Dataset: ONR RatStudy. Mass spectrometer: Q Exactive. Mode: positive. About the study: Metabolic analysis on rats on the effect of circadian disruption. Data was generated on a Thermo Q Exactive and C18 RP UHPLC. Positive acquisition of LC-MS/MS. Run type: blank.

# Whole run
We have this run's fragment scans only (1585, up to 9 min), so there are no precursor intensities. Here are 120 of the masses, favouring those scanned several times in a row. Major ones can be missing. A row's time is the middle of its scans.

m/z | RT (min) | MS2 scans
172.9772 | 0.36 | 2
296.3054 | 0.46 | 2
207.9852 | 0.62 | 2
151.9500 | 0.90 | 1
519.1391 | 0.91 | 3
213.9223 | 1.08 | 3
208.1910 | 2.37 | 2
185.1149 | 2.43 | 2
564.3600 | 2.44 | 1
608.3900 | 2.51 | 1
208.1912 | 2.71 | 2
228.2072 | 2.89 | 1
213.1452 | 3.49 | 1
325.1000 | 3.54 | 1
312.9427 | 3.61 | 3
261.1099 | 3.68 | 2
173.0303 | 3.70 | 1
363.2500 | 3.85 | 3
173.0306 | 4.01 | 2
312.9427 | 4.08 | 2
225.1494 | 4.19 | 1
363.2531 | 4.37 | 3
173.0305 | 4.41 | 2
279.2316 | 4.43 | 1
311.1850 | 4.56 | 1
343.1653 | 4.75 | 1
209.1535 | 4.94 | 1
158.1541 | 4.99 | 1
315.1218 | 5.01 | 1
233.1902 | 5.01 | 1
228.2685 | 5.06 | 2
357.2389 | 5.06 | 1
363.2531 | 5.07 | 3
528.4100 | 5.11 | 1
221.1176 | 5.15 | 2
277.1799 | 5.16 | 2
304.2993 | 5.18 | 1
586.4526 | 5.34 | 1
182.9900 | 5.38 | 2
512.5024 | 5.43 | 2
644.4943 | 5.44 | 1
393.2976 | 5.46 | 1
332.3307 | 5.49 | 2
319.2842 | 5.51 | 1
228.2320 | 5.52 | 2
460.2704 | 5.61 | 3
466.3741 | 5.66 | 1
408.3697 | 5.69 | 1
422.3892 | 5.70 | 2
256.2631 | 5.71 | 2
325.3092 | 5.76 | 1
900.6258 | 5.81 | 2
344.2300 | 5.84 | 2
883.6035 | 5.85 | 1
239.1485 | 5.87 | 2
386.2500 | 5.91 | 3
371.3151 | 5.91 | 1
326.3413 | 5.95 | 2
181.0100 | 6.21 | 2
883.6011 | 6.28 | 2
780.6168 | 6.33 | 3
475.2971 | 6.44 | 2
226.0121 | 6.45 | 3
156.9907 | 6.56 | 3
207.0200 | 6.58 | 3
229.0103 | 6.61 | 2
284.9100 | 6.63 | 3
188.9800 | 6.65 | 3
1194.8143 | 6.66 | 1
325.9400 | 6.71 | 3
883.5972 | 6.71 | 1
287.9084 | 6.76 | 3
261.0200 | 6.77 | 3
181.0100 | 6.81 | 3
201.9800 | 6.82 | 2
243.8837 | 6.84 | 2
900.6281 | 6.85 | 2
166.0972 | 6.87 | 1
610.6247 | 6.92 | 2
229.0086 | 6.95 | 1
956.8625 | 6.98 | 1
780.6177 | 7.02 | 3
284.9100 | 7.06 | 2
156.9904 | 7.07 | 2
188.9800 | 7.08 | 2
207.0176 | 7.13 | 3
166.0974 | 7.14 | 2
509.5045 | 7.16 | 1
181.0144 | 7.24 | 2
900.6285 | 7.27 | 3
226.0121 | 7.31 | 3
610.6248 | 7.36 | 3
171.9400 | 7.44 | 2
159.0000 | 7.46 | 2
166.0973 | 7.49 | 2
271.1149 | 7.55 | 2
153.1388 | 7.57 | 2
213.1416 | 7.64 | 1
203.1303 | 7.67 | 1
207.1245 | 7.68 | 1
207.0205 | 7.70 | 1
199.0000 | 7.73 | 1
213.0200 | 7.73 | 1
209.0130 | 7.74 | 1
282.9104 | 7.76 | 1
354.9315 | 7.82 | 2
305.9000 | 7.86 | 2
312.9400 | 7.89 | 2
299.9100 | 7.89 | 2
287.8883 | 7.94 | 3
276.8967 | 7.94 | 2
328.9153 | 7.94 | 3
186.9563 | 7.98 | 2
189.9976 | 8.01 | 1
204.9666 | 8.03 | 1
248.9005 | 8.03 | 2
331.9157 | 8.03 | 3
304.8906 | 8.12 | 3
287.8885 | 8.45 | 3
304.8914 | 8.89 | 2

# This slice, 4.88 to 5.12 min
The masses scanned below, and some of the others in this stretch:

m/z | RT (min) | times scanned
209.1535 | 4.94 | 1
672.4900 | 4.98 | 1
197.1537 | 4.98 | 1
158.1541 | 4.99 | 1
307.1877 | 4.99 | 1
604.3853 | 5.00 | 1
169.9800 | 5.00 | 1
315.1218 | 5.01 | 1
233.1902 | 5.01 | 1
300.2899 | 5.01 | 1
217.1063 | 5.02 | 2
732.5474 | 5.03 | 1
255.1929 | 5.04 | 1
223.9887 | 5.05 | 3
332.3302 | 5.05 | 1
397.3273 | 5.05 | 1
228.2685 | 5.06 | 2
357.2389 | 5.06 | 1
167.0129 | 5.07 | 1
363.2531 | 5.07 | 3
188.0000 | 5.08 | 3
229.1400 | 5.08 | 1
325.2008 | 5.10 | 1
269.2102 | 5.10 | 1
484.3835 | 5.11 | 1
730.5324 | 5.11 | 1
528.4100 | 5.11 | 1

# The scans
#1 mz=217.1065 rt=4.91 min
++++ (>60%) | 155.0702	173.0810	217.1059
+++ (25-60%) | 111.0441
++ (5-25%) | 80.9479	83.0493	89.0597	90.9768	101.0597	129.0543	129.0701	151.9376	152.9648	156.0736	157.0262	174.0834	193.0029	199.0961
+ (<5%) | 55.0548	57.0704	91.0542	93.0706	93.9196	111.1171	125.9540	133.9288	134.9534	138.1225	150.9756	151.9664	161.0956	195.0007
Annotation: Precursor loses H2O to 199.0961. Best ion formula, uncertain: C9H14N4NaO+.

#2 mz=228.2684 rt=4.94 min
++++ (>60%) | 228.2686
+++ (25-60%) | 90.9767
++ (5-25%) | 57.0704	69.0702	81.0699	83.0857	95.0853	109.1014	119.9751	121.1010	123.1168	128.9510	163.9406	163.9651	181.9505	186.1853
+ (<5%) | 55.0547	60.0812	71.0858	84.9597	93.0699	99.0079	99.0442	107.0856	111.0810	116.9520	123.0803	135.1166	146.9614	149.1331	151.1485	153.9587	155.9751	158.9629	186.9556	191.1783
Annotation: Low-mass fragments fit 71.0858 C5H11+, 57.0704 C4H9+.

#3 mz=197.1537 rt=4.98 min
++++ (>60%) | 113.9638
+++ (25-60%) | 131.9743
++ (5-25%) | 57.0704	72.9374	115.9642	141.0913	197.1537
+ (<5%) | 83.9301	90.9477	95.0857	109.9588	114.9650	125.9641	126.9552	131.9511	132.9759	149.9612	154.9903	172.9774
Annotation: Reads as inorganic or metal-containing ion. Estimated probability 0.80.

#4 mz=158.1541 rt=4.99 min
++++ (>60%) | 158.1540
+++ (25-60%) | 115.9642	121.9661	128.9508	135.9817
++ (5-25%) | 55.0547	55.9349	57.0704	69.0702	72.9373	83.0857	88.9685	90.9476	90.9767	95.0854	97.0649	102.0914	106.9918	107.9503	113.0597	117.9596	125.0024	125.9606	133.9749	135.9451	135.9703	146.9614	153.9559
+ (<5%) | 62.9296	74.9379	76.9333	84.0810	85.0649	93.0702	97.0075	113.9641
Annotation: Precursor loses C4H8 to 102.0914. Best ion formula, uncertain: C9H20NO+. Much of the strong signal is not assigned to this ion.

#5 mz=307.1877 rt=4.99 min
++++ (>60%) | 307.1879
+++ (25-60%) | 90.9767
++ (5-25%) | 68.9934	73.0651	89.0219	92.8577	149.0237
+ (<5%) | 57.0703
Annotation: Best ion formula, uncertain: C18H27O4+. This scan alone may not settle the call.

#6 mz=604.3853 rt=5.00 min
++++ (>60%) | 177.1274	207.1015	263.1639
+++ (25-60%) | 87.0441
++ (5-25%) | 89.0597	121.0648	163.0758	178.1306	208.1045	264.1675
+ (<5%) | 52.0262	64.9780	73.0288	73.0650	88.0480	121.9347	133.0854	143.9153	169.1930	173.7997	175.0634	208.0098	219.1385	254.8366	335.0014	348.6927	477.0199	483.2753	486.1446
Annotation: Likely Cc1cc(CCC(=O)OCCOCCOCCOC(=O)CCc2cc(C)c(O)c(C(C)(C)C)c2)cc(C(C)(C)C)c1O (C34H50O8, [M+NH4]+). Estimated probability 0.85. Class: Benzene and substituted derivatives.
Possible structures for C34H50O8 [M+NH4]+ (probability):
Cc1cc(CCC(=O)OCCOCCOCCOC(=O)CCc2cc(C)c(O)c(C(C)(C)C)c2)cc(C(C)(C)C)c1O, p=85%
none of these, p=15%

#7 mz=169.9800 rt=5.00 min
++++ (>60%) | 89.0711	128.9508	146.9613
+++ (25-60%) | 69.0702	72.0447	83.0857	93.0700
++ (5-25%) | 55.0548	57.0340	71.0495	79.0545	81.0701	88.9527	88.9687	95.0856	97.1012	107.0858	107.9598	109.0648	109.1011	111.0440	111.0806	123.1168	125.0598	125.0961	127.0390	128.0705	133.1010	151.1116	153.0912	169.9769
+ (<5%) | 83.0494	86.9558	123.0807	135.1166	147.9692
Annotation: Unassigned.

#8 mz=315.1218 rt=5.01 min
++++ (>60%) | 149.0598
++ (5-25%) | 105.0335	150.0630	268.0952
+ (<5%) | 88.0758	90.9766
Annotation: Peaks explained: 149.0598 C9H9O2+, 105.0335 C7H5O+. Tentatively Diethylene glycol dibenzoate, O=C(OCCOCCOC(=O)c1ccccc1)c1ccccc1 (C18H18O5, [M+H]+). Estimated probability 0.60.
Possible structures for C18H18O5 [M+H]+ (probability):
Diethylene glycol dibenzoate, O=C(OCCOCCOC(=O)c1ccccc1)c1ccccc1, p=60%
none of these, p=40%

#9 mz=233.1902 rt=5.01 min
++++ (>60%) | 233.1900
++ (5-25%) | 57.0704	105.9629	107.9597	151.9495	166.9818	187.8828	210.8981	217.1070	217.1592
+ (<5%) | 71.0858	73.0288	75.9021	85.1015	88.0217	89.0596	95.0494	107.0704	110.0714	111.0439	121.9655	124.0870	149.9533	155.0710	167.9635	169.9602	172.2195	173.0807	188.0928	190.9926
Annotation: Best ion formula, uncertain: C16H25O+. Another ion of the same compound would help confirm this.

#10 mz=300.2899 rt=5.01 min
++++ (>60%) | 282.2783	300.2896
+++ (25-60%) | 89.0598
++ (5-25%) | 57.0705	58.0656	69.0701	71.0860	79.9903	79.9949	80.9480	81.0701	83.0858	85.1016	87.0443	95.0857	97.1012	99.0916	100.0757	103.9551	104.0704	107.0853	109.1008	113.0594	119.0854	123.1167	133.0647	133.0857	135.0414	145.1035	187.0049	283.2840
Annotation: C18H38NO2+; most likely C18H37NO2 as [M+H]+. No structure assigned. Estimated probability 0.85.

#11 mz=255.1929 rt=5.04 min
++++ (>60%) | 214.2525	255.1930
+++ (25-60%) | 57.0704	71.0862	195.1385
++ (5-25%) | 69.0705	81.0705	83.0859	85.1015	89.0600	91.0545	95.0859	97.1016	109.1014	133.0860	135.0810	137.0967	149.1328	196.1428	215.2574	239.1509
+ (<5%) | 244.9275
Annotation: Low-mass fragments fit 89.0600 C4H9O2+, 85.1015 C6H13+, 71.0862 C5H11+, 57.0704 C4H9+.

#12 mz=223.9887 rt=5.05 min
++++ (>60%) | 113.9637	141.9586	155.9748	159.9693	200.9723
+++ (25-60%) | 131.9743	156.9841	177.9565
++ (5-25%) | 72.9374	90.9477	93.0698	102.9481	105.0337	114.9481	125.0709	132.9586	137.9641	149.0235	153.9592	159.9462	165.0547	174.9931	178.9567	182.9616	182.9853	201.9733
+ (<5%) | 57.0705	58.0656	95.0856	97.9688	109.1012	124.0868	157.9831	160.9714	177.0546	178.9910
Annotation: Reads as inorganic or metal-containing ion. Estimated probability 0.80.

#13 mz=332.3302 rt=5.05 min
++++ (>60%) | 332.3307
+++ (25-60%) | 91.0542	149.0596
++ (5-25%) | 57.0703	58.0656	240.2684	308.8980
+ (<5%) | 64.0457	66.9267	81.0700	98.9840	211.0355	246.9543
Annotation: Assigned ions: 240.2684 C16H34N+, 91.0542 C7H7+, 81.0700 C6H9+, 58.0656 C3H8N+, 57.0703 C4H9+. Likely Benzyl-dimethyl-tetradecylammonium, CCCCCCCCCCCCCC[N+](C)(C)Cc1ccccc1 or a close isomer (C23H42N, [M]+). Estimated probability 0.83. Class: Benzene and substituted derivatives.

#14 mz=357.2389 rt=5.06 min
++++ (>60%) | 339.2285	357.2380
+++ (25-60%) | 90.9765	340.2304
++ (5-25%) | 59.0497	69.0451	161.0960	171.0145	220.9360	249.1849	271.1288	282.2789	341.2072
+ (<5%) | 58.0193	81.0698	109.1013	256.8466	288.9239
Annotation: Precursor loses H2O to 339.2285. Low-mass fragments fit 69.0451 C3H5N2+, 59.0497 C3H7O+.

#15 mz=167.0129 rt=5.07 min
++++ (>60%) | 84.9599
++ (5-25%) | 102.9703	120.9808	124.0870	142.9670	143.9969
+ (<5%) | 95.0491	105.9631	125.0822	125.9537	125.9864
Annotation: Likely calcium adduct ion: CaC5H7N2O2+. Estimated probability 0.86.

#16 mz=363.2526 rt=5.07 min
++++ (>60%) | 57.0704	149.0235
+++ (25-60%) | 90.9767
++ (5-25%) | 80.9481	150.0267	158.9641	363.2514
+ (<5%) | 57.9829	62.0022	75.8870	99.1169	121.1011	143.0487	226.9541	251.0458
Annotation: Tentatively Diheptyl phthalate, CCCCCCCOC(=O)c1ccccc1C(=O)OCCCCCCC or a related isomer (C22H34O4, [M+H]+). Estimated probability 0.63. Class: Benzene and substituted derivatives.

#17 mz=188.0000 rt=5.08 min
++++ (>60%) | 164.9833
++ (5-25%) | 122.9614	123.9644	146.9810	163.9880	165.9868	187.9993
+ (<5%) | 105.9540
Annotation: Reads as inorganic or metal-containing ion. Estimated probability 0.80.

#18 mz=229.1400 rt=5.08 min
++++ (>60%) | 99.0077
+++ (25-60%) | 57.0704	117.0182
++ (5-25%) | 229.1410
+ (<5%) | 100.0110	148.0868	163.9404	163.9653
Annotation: Low-mass fragments fit 57.0704 C4H9+.

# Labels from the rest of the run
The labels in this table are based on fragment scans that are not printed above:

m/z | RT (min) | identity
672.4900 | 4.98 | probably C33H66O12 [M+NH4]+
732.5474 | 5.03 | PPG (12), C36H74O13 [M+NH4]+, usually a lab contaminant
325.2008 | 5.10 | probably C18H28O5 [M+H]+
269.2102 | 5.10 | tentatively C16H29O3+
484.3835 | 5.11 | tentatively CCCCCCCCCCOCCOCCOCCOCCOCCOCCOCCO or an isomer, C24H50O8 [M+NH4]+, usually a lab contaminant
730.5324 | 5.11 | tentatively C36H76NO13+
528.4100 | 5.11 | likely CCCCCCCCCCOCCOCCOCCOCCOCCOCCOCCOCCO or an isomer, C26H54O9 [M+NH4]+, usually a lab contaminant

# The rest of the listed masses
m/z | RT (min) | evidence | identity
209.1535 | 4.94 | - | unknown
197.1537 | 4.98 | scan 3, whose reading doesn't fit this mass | unknown
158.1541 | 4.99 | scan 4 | tentatively C9H20NO+ (the spectrum may be mixed)
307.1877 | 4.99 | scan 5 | tentatively C18H27O4+
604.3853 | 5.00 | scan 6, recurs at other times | likely Cc1cc(CCC(=O)OCCOCCOCCOC(=O)CCc2cc(C)c(O)c(C(C)(C)C)c2)cc(C(C)(C)C)c1O, C34H50O8 [M+NH4]+, usually a lab contaminant (perhaps background, or a peak's tail)
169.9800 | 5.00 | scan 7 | unknown
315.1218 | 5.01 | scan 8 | tentatively Diethylene glycol dibenzoate, C18H18O5 [M+H]+, usually a lab contaminant
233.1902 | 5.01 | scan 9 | tentatively C16H25O+
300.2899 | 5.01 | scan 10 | probably C18H37NO2 [M+H]+
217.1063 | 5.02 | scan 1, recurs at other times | tentatively C9H14N4NaO+ (perhaps background, or a peak's tail)
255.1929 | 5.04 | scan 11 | unknown
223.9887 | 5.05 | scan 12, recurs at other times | probably an inorganic or metal-containing ion (perhaps background, or a peak's tail)
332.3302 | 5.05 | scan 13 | likely Benzyl-dimethyl-tetradecylammonium or an isomer, C23H42N [M]+, usually a lab contaminant
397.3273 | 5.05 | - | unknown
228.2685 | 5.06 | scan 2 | unknown
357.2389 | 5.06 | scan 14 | unknown
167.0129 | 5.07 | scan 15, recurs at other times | probably a calcium adduct ion (perhaps background, or a peak's tail)
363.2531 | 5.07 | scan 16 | tentatively Diheptyl phthalate or an isomer, C22H34O4 [M+H]+, usually a lab contaminant
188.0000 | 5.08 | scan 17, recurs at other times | probably an inorganic or metal-containing ion (perhaps background, or a peak's tail)
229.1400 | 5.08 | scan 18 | unknown